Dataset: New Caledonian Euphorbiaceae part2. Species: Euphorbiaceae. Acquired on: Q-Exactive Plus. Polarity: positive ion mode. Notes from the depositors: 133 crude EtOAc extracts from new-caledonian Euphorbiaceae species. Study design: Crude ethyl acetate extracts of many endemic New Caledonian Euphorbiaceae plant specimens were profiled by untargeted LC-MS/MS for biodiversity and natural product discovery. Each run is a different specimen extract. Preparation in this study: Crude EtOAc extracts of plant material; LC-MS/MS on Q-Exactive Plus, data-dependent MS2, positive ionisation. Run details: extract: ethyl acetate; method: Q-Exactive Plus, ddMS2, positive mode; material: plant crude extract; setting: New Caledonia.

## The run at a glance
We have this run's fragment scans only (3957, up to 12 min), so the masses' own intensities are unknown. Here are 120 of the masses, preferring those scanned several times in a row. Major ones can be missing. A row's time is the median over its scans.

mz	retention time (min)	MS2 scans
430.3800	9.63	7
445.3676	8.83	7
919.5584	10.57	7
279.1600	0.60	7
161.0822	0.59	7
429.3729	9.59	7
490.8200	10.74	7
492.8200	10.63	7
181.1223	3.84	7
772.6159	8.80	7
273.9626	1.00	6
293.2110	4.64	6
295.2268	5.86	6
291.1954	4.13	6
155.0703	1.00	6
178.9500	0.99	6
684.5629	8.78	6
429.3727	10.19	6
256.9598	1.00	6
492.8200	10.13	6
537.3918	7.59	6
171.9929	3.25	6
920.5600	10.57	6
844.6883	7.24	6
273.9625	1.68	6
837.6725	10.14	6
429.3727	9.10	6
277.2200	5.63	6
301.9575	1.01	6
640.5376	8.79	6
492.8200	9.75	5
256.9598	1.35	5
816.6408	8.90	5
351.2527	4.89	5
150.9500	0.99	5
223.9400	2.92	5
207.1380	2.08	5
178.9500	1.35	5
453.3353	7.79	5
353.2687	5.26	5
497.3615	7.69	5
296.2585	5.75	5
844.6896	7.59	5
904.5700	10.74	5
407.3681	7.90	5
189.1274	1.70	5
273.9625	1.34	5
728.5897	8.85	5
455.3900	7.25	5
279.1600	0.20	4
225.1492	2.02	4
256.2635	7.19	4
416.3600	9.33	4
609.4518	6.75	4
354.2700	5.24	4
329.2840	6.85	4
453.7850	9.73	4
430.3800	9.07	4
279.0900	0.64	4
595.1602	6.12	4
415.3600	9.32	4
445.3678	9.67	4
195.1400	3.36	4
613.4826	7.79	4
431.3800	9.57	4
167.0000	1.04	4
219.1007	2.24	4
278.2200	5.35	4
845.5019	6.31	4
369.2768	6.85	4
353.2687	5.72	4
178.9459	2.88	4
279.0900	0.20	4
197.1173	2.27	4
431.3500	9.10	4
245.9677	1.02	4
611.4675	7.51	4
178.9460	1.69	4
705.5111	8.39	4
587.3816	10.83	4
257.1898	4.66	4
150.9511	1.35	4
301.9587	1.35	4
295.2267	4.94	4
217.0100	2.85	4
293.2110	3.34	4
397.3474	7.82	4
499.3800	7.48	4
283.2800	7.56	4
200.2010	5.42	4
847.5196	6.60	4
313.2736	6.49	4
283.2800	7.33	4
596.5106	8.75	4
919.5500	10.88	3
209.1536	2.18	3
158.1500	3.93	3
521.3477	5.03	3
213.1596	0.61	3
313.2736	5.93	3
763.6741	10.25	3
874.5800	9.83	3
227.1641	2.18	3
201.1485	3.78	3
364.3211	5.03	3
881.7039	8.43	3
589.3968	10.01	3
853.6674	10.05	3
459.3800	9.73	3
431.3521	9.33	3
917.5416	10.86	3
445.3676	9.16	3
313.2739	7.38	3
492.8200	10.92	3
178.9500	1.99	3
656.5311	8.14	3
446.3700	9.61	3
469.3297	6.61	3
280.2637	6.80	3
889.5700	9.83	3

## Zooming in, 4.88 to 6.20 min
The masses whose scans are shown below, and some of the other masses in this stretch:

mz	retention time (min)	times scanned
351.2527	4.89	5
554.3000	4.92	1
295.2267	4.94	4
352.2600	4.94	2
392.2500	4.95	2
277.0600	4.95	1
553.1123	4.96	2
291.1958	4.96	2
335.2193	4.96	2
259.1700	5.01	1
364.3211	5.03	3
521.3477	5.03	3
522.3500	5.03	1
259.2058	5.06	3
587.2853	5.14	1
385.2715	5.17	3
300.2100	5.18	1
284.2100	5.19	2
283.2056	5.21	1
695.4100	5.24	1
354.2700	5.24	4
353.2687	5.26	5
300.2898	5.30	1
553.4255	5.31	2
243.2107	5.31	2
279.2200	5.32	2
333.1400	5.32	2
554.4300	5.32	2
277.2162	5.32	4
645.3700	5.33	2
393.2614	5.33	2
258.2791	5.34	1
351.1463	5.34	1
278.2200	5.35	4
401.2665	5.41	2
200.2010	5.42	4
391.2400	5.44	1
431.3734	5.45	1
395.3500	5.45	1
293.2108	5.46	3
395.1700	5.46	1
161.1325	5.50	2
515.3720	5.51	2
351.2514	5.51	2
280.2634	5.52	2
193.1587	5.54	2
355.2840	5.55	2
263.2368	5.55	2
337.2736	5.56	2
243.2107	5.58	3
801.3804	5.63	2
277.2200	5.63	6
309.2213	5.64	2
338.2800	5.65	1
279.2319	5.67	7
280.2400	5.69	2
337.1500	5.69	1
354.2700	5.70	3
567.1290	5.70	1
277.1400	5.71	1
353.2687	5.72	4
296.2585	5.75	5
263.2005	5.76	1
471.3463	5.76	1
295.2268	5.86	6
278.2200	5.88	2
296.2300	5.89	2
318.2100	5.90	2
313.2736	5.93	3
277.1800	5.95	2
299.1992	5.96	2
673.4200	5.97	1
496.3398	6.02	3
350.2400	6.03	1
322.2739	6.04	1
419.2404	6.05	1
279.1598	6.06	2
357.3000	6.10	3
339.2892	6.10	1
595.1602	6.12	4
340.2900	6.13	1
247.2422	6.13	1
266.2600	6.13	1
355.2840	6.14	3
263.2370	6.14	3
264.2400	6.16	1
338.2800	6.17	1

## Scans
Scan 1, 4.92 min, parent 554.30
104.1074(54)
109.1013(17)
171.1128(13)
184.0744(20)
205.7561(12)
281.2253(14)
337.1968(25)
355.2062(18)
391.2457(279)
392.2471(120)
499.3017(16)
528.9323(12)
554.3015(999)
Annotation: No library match. Formula: undetermined. Fragments with one fitting formula: 109.1013 C8H13+, 104.1074 C5H14NO+. Commonly read as 104.1074 (choline), though other structures fit.

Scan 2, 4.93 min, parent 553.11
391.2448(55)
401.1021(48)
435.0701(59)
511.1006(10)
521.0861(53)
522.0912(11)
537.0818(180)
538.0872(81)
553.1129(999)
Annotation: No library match. Formula: undetermined.

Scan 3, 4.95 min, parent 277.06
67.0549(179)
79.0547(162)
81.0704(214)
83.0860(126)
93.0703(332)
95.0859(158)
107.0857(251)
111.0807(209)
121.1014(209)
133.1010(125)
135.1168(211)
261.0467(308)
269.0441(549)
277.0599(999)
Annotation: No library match. Formula: undetermined. Fragments with one fitting formula: 111.0807 C7H11O+, 95.0859 C7H11+, 93.0703 C7H9+, 83.0860 C6H11+, 81.0704 C6H9+, 79.0547 C6H7+, 67.0549 C5H7+.

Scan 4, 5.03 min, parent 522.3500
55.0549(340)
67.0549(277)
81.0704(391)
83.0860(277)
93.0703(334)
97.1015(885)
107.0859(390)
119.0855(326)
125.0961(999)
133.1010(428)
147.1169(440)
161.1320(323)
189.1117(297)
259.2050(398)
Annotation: The ion is C30H49O7+. What was isolated is the M+1 isotope of that ion.

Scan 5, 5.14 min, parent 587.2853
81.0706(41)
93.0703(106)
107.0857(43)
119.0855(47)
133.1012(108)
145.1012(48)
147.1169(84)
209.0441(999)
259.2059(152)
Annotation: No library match. Formula: undetermined. Fragments with one fitting formula: 147.1169 C11H15+, 93.0703 C7H9+.

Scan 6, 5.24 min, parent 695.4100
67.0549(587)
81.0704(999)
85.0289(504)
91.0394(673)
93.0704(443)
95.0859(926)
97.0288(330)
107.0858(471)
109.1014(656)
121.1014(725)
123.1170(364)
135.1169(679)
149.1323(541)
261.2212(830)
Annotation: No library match. Formula: undetermined. Fragments with one fitting formula: 149.1323 C11H17+, 123.1170 C9H15+, 109.1014 C8H13+, 107.0858 C8H11+, 97.0288 C5H5O2+, 95.0859 C7H11+, 93.0704 C7H9+, 91.0394 C3H7O3+, 85.0289 C4H5O2+, 81.0704 C6H9+, 67.0549 C5H7+.

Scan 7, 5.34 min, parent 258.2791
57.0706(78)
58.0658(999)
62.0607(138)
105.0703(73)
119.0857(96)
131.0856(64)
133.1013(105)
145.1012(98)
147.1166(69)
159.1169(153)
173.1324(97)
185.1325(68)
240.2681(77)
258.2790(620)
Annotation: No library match. Formula: undetermined. Fragments with one fitting formula: 62.0607 C2H8NO+.

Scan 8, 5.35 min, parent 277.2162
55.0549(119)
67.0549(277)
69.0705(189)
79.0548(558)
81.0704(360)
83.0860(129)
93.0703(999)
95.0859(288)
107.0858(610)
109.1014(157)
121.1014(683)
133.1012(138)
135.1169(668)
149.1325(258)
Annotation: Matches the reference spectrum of FA 18:3;O: C18H30O3, ion [M+H-H2O]+.
Peak formulas, by exact mass: m/z 149.1325 C11H17+; m/z 109.1014 C8H13+; m/z 107.0858 C8H11+; m/z 95.0859 C7H11+; m/z 93.0703 C7H9+; m/z 83.0860 C6H11+; m/z 81.0704 C6H9+; m/z 79.0548 C6H7+; m/z 69.0705 C5H9+; m/z 67.0549 C5H7+; m/z 55.0549 C4H7+

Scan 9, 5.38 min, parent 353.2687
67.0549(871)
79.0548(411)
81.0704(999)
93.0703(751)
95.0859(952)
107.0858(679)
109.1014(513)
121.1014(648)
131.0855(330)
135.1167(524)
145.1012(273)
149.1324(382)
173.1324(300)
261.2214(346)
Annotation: Lipid MG 18:3 (C21H36O4, [M+H]+), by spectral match.
Peak formulas, by exact mass: m/z 261.2214 C18H29O+ (C3H8O3 lost); m/z 173.1324 C13H17+; m/z 149.1324 C11H17+; m/z 145.1012 C11H13+; m/z 131.0855 C10H11+; m/z 109.1014 C8H13+; m/z 107.0858 C8H11+; m/z 95.0859 C7H11+; m/z 93.0703 C7H9+; m/z 81.0704 C6H9+; m/z 79.0548 C6H7+; m/z 67.0549 C5H7+

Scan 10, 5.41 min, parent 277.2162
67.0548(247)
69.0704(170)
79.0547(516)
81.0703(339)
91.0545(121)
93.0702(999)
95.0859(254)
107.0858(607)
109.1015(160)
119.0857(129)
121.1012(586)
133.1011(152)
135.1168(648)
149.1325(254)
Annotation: FA 18:3;O, C18H30O3, [M+H-H2O]+ (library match).
Peak formulas, by exact mass: m/z 149.1325 C11H17+; m/z 119.0857 C9H11+; m/z 109.1015 C8H13+; m/z 107.0858 C8H11+; m/z 95.0859 C7H11+; m/z 93.0702 C7H9+; m/z 91.0545 C7H7+; m/z 81.0703 C6H9+; m/z 79.0547 C6H7+; m/z 69.0704 C5H9+; m/z 67.0548 C5H7+

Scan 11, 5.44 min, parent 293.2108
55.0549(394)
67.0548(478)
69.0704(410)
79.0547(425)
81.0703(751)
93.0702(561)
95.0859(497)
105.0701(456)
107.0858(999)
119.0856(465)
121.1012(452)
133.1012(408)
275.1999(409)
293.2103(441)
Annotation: [M+H-H2O]+ of FA 18:3;O2, C18H30O4; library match, given at the level the spectrum supports.
Peak formulas, by exact mass: m/z 293.2103 C18H29O3+ precursor; m/z 119.0856 C9H11+; m/z 107.0858 C8H11+; m/z 105.0701 C8H9+; m/z 95.0859 C7H11+; m/z 93.0702 C7H9+; m/z 81.0703 C6H9+; m/z 79.0547 C6H7+; m/z 69.0704 C5H9+; m/z 67.0548 C5H7+; m/z 55.0549 C4H7+

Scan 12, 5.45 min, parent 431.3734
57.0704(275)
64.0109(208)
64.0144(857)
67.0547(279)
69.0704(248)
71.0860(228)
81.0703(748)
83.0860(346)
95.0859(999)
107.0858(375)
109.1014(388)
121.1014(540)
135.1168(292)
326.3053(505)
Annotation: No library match. Formula: undetermined. Fragments with one fitting formula: 109.1014 C8H13+, 107.0858 C8H11+, 95.0859 C7H11+, 83.0860 C6H11+, 81.0703 C6H9+, 71.0860 C5H11+, 69.0704 C5H9+, 67.0547 C5H7+, 57.0704 C4H9+.

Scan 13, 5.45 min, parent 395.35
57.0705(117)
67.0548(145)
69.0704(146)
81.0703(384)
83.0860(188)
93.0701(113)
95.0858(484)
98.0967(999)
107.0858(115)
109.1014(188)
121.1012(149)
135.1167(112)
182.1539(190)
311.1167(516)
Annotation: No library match. Formula: undetermined. Fragments with one fitting formula: 109.1014 C8H13+, 107.0858 C8H11+, 98.0967 C6H12N+, 95.0858 C7H11+, 93.0701 C7H9+, 83.0860 C6H11+, 81.0703 C6H9+, 69.0704 C5H9+, 67.0548 C5H7+.

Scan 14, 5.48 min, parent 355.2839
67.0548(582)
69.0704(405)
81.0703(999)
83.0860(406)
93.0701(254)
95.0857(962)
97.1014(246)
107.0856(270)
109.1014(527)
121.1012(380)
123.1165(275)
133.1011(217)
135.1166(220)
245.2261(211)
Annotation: [M+H]+ of C21H38O4. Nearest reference: MG 18:2; the fit is partial.
Peak formulas, by exact mass: m/z 245.2261 C18H29+; m/z 123.1165 C9H15+; m/z 109.1014 C8H13+; m/z 107.0856 C8H11+; m/z 97.1014 C7H13+; m/z 95.0857 C7H11+; m/z 93.0701 C7H9+; m/z 83.0860 C6H11+; m/z 81.0703 C6H9+

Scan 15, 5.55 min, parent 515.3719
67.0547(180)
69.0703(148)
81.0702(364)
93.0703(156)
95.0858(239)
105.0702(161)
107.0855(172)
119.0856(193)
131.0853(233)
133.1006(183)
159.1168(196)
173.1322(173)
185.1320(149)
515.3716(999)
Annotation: Formula C32H50O5, ion [M+H]+. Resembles Alisol B 23-acetate (CC(=O)OC(CC(C)C1=C2CC(O)C3C4(C)CCC(=O)C(C)(C)C4CCC3(C)C2(C)CC1)C1OC1(C)C) but not peak for peak; possibly an isomer. The isomer 3-O-Acetyl-16alpha-hydroxytrametenolic acid (CC(=O)OC1CCC2(C)C3=C(CCC2C1(C)C)C1(C)CC(O)C(C(CCC=C(C)C)C(=O)O)C1(C)CC3) fits about as well.
Peak formulas, by exact mass: m/z 515.3716 C32H51O5+ precursor; m/z 185.1320 C14H17+; m/z 173.1322 C13H17+; m/z 159.1168 C12H15+; m/z 131.0853 C10H11+; m/z 119.0856 C9H11+; m/z 107.0855 C8H11+; m/z 105.0702 C8H9+; m/z 95.0858 C7H11+; m/z 93.0703 C7H9+; m/z 81.0702 C6H9+; m/z 69.0703 C5H9+; m/z 67.0547 C5H7+

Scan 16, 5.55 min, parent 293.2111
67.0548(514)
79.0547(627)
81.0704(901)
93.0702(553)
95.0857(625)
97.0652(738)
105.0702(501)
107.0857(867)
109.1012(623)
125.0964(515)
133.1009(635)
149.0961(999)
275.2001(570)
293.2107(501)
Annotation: FA 18:3;O2, C18H30O4, [M+H-H2O]+ (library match).
Peak formulas, by exact mass: m/z 293.2107 C18H29O3+ precursor; m/z 275.2001 C18H27O2+ (H2O lost); m/z 149.0961 C10H13O+; m/z 125.0964 C8H13O+; m/z 109.1012 C8H13+; m/z 107.0857 C8H11+; m/z 105.0702 C8H9+; m/z 97.0652 C6H9O+; m/z 95.0857 C7H11+; m/z 93.0702 C7H9+; m/z 81.0704 C6H9+; m/z 79.0547 C6H7+; m/z 67.0548 C5H7+

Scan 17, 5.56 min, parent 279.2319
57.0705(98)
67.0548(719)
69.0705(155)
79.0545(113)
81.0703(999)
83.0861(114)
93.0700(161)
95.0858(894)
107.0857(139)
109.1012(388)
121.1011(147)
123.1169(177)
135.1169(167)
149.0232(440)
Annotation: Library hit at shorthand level: FA 18:2;O | C18H32O3 | [M+H-H2O]+.
Peak formulas, by exact mass: m/z 123.1169 C9H15+; m/z 109.1012 C8H13+; m/z 107.0857 C8H11+; m/z 95.0858 C7H11+; m/z 93.0700 C7H9+; m/z 83.0861 C6H11+; m/z 81.0703 C6H9+; m/z 79.0545 C6H7+; m/z 69.0705 C5H9+; m/z 67.0548 C5H7+; m/z 57.0705 C4H9+

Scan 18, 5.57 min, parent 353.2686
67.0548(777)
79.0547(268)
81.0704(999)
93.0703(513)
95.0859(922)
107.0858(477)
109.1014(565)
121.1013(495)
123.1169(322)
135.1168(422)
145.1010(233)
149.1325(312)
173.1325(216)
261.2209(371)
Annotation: MG 18:3, C21H36O4, [M+H]+ (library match).
Peak formulas, by exact mass: m/z 261.2209 C18H29O+ (C3H8O3 lost); m/z 173.1325 C13H17+; m/z 149.1325 C11H17+; m/z 145.1010 C11H13+; m/z 123.1169 C9H15+; m/z 109.1014 C8H13+; m/z 107.0858 C8H11+; m/z 95.0859 C7H11+; m/z 93.0703 C7H9+; m/z 81.0704 C6H9+; m/z 79.0547 C6H7+; m/z 67.0548 C5H7+

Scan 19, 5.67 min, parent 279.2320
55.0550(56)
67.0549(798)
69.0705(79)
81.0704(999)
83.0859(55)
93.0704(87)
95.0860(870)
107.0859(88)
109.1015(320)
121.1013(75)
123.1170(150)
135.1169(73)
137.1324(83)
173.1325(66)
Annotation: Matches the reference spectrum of FA 18:3: C18H30O2, ion [M+H]+.
Peak formulas, by exact mass: m/z 137.1324 C10H17+; m/z 123.1170 C9H15+; m/z 109.1015 C8H13+; m/z 107.0859 C8H11+; m/z 95.0860 C7H11+; m/z 93.0704 C7H9+; m/z 83.0859 C6H11+; m/z 81.0704 C6H9+; m/z 69.0705 C5H9+; m/z 67.0549 C5H7+; m/z 55.0550 C4H7+

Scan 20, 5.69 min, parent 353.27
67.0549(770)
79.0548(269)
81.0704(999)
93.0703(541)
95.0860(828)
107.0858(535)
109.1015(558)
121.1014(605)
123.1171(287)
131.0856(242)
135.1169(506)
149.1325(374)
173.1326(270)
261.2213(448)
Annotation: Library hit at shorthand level: MG 18:3 | C21H36O4 | [M+H]+. Double-bond position and branching are not determined.
Peak formulas, by exact mass: m/z 261.2213 C18H29O+ (C3H8O3 lost); m/z 173.1326 C13H17+; m/z 149.1325 C11H17+; m/z 131.0856 C10H11+; m/z 123.1171 C9H15+; m/z 109.1015 C8H13+; m/z 107.0858 C8H11+; m/z 95.0860 C7H11+; m/z 93.0703 C7H9+; m/z 81.0704 C6H9+; m/z 79.0548 C6H7+; m/z 67.0549 C5H7+

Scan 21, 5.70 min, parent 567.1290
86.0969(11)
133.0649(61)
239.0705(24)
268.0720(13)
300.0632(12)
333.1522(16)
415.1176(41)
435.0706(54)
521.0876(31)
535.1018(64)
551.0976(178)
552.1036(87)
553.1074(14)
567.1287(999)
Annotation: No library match. Formula: undetermined. Fragments with one fitting formula: 86.0969 C5H12N+.

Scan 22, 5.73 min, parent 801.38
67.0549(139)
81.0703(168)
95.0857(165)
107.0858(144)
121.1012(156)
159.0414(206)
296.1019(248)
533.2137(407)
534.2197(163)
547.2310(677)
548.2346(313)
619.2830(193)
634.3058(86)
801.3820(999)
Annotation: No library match. Formula: undetermined. Fragments with one fitting formula: 107.0858 C8H11+, 95.0857 C7H11+, 81.0703 C6H9+, 67.0549 C5H7+.

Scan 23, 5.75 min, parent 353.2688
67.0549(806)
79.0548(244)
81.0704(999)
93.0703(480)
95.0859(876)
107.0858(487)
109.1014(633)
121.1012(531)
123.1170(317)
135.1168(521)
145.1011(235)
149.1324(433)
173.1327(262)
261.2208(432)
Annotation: Lipid MG 18:3 (C21H36O4, [M+H]+), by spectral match.
Peak formulas, by exact mass: m/z 261.2208 C18H29O+ (C3H8O3 lost); m/z 173.1327 C13H17+; m/z 149.1324 C11H17+; m/z 145.1011 C11H13+; m/z 123.1170 C9H15+; m/z 109.1014 C8H13+; m/z 107.0858 C8H11+; m/z 95.0859 C7H11+; m/z 93.0703 C7H9+; m/z 81.0704 C6H9+; m/z 79.0548 C6H7+; m/z 67.0549 C5H7+

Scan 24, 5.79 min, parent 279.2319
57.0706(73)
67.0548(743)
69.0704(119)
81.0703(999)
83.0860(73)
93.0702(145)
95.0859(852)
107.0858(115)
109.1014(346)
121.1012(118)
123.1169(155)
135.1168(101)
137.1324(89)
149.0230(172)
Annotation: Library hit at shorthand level: FA 18:2;O | C18H32O3 | [M+H-H2O]+.
Peak formulas, by exact mass: m/z 137.1324 C10H17+; m/z 123.1169 C9H15+; m/z 109.1014 C8H13+; m/z 107.0858 C8H11+; m/z 95.0859 C7H11+; m/z 93.0702 C7H9+; m/z 83.0860 C6H11+; m/z 81.0703 C6H9+; m/z 69.0704 C5H9+; m/z 67.0548 C5H7+; m/z 57.0706 C4H9+

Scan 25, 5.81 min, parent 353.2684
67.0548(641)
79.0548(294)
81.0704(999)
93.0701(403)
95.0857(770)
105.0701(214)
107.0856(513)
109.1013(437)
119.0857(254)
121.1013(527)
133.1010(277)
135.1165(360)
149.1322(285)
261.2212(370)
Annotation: [M+H]+ of MG 18:3, C21H36O4; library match, given at the level the spectrum supports.
Peak formulas, by exact mass: m/z 261.2212 C18H29O+ (C3H8O3 lost); m/z 149.1322 C11H17+; m/z 119.0857 C9H11+; m/z 109.1013 C8H13+; m/z 107.0856 C8H11+; m/z 105.0701 C8H9+; m/z 95.0857 C7H11+; m/z 93.0701 C7H9+; m/z 81.0704 C6H9+; m/z 79.0548 C6H7+; m/z 67.0548 C5H7+

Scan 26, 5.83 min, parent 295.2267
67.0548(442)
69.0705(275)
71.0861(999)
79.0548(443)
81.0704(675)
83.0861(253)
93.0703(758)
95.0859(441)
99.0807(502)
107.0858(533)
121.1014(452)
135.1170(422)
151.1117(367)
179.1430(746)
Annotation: C18H30O3, seen as [M+H]+: FA 18:3;O.
Peak formulas, by exact mass: m/z 179.1430 C12H19O+; m/z 151.1117 C10H15O+; m/z 107.0858 C8H11+; m/z 99.0807 C6H11O+; m/z 95.0859 C7H11+; m/z 93.0703 C7H9+; m/z 83.0861 C6H11+; m/z 81.0704 C6H9+; m/z 79.0548 C6H7+; m/z 71.0861 C5H11+; m/z 69.0705 C5H9+; m/z 67.0548 C5H7+

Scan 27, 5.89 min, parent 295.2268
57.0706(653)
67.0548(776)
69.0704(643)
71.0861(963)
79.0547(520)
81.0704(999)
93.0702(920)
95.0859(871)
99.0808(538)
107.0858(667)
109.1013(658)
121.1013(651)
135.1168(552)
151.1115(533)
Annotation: C18H30O3, seen as [M+H]+: FA 18:3;O.
Peak formulas, by exact mass: m/z 151.1115 C10H15O+; m/z 109.1013 C8H13+; m/z 107.0858 C8H11+; m/z 99.0808 C6H11O+; m/z 95.0859 C7H11+; m/z 93.0702 C7H9+; m/z 81.0704 C6H9+; m/z 79.0547 C6H7+; m/z 71.0861 C5H11+; m/z 69.0704 C5H9+; m/z 67.0548 C5H7+; m/z 57.0706 C4H9+

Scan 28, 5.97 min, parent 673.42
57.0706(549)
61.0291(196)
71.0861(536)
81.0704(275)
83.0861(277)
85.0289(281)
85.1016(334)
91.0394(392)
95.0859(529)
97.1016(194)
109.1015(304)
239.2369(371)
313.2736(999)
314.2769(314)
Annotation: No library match. Formula: undetermined. Fragments with one fitting formula: 109.1015 C8H13+, 97.1016 C7H13+, 95.0859 C7H11+, 91.0394 C3H7O3+, 85.1016 C6H13+, 85.0289 C4H5O2+, 83.0861 C6H11+, 81.0704 C6H9+, 71.0861 C5H11+, 61.0291 C2H5O2+.

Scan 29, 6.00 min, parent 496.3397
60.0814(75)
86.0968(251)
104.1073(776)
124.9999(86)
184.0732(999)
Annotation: LPC 16:0, C24H50NO7P, [M+H]+; lysophosphatidylcholine by its class-specific fragments. The spectrum gives chain length, not branching or attachment site.
Peak formulas, by exact mass: m/z 184.0732 C5H15NO4P+; m/z 124.9999 C2H6O4P+; m/z 104.1073 C5H14NO+; m/z 86.0968 C5H12N+; m/z 60.0814 C3H10N+

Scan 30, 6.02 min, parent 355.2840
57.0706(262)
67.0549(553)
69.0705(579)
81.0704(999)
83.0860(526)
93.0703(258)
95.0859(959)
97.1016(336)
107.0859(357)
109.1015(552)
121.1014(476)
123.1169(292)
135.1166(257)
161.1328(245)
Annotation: C21H38O4, [M+H]+: MG 18:2 or an isomer (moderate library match).
Peak formulas, by exact mass: m/z 161.1328 C12H17+; m/z 123.1169 C9H15+; m/z 109.1015 C8H13+; m/z 107.0859 C8H11+; m/z 97.1016 C7H13+; m/z 95.0859 C7H11+; m/z 93.0703 C7H9+; m/z 83.0860 C6H11+; m/z 81.0704 C6H9+

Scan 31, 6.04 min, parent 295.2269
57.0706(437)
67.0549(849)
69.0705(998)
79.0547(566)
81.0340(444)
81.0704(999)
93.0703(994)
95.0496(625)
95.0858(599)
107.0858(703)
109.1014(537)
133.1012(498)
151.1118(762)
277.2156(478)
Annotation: C18H30O3, seen as [M+H]+: FA 18:3;O.
Peak formulas, by exact mass: m/z 151.1118 C10H15O+; m/z 109.1014 C8H13+; m/z 107.0858 C8H11+; m/z 95.0858 C7H11+; m/z 95.0496 C6H7O+; m/z 93.0703 C7H9+; m/z 81.0704 C6H9+; m/z 81.0340 C5H5O+; m/z 79.0547 C6H7+; m/z 69.0705 C5H9+; m/z 67.0549 C5H7+; m/z 57.0706 C4H9+

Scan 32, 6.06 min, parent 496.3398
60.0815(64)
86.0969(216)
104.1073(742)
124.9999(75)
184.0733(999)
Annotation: lysophosphatidylcholine; LPC 16:0; C24H50NO7P; [M+H]+.
Peak formulas, by exact mass: m/z 184.0733 C5H15NO4P+; m/z 124.9999 C2H6O4P+; m/z 104.1073 C5H14NO+; m/z 86.0969 C5H12N+; m/z 60.0815 C3H10N+

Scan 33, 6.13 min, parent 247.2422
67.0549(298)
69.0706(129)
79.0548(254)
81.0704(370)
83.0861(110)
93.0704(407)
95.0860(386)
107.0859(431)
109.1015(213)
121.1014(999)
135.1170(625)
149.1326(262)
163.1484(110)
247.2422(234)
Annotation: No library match. Formula: undetermined. Fragments with one fitting formula: 163.1484 C12H19+, 149.1326 C11H17+, 109.1015 C8H13+, 107.0859 C8H11+, 95.0860 C7H11+, 93.0704 C7H9+, 83.0861 C6H11+, 81.0704 C6H9+, 79.0548 C6H7+, 69.0706 C5H9+.

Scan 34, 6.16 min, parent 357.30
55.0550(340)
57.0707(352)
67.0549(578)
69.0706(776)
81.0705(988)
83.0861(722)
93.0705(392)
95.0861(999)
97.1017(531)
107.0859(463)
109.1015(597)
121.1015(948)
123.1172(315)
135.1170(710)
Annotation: MG 18:1, C21H40O4, [M+H]+ (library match).
Peak formulas, by exact mass: m/z 123.1172 C9H15+; m/z 109.1015 C8H13+; m/z 107.0859 C8H11+; m/z 97.1017 C7H13+; m/z 95.0861 C7H11+; m/z 93.0705 C7H9+; m/z 83.0861 C6H11+; m/z 81.0705 C6H9+; m/z 69.0706 C5H9+; m/z 67.0549 C5H7+; m/z 57.0707 C4H9+; m/z 55.0550 C4H7+

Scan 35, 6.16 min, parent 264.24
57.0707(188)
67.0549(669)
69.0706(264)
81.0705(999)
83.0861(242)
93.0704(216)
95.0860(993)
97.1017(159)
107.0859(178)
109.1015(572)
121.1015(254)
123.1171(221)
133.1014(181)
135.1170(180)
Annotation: The ion is C18H31O+. What was isolated is the M+1 isotope of that ion.

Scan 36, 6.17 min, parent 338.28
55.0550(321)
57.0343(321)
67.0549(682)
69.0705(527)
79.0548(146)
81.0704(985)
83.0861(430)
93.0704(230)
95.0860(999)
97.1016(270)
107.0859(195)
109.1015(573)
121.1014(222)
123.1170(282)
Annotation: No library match. Formula: undetermined. Fragments with one fitting formula: 123.1170 C9H15+, 109.1015 C8H13+, 107.0859 C8H11+, 97.1016 C7H13+, 95.0860 C7H11+, 93.0704 C7H9+, 83.0861 C6H11+, 81.0704 C6H9+, 79.0548 C6H7+, 69.0705 C5H9+, 67.0549 C5H7+.

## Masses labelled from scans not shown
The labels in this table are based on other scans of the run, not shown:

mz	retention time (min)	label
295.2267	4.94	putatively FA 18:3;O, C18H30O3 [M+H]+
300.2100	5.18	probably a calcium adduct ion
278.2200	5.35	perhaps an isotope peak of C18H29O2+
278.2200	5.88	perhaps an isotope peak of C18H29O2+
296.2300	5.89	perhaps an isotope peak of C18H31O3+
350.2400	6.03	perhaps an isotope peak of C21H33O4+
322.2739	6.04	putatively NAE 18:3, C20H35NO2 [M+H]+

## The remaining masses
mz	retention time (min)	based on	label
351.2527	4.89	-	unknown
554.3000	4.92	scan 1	unknown
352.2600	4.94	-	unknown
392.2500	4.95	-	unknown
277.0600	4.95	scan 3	unknown
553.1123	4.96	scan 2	unknown
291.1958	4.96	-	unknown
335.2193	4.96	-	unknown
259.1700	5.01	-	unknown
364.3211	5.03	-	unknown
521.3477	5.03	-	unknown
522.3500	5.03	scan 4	perhaps an isotope peak of C30H49O7+
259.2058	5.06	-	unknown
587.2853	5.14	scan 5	unknown
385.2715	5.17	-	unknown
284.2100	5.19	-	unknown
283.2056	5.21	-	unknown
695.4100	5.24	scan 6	unknown
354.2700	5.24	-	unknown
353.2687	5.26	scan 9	putatively MG 18:3, C21H36O4 [M+H]+
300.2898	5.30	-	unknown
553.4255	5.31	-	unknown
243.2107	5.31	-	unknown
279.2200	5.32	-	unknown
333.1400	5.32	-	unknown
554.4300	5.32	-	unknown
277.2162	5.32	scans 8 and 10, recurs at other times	putatively FA 18:3;O, C18H30O3 [M+H-H2O]+ (perhaps background, or a peak's tail)
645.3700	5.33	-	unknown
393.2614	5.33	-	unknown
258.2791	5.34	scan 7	unknown
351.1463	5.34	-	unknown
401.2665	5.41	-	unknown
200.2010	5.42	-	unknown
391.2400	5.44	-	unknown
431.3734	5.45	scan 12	unknown
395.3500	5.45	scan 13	unknown
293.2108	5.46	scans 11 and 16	putatively FA 18:3;O2, C18H30O4 [M+H-H2O]+
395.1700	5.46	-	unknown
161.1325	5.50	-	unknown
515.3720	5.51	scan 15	tentatively Alisol B 23-acetate or an isomer, C32H50O5 [M+H]+
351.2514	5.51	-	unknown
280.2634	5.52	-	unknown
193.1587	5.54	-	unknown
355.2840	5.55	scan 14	tentatively MG 18:2 or an isomer, C21H38O4 [M+H]+
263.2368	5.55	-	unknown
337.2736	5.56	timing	probably [M+H-H2O]+ of the molecule that gives 355.2840 (tentatively MG 18:2 or an isomer)
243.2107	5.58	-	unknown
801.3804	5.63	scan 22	unknown
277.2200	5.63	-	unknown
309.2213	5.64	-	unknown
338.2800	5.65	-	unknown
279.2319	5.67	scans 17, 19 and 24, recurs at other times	putatively FA 18:2;O, C18H32O3 [M+H-H2O]+ (perhaps background, or a peak's tail)
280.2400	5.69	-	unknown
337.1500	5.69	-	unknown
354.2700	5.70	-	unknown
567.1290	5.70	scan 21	unknown
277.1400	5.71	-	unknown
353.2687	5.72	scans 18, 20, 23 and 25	putatively MG 18:3, C21H36O4 [M+H]+
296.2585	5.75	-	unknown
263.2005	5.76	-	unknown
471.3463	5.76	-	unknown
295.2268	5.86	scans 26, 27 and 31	putatively FA 18:3;O, C18H30O3 [M+H]+
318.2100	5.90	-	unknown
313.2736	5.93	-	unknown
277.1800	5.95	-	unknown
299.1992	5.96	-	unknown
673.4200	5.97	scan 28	unknown
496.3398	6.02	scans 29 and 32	LPC 16:0, C24H50NO7P [M+H]+
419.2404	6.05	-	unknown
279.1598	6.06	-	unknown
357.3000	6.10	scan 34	putatively MG 18:1, C21H40O4 [M+H]+
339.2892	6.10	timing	probably [M+H-H2O]+ of the molecule that gives 357.3000 (putatively MG 18:1)
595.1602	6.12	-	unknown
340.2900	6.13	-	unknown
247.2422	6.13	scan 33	unknown
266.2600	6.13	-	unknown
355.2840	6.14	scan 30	tentatively MG 18:2 or an isomer, C21H38O4 [M+H]+
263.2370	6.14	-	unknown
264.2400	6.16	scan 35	perhaps an isotope peak of C18H31O+
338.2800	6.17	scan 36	unknown

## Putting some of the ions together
- At 5.55 min, 2 masses probably come from one molecule, tentatively MG 18:2 or an isomer (C21H38O4): 355.2840 [M+H]+ and 337.2736 [M+H-H2O]+.
- At 6.10 min, 2 masses probably come from one molecule, putatively MG 18:1 (C21H40O4): 357.3000 [M+H]+ and 339.2892 [M+H-H2O]+.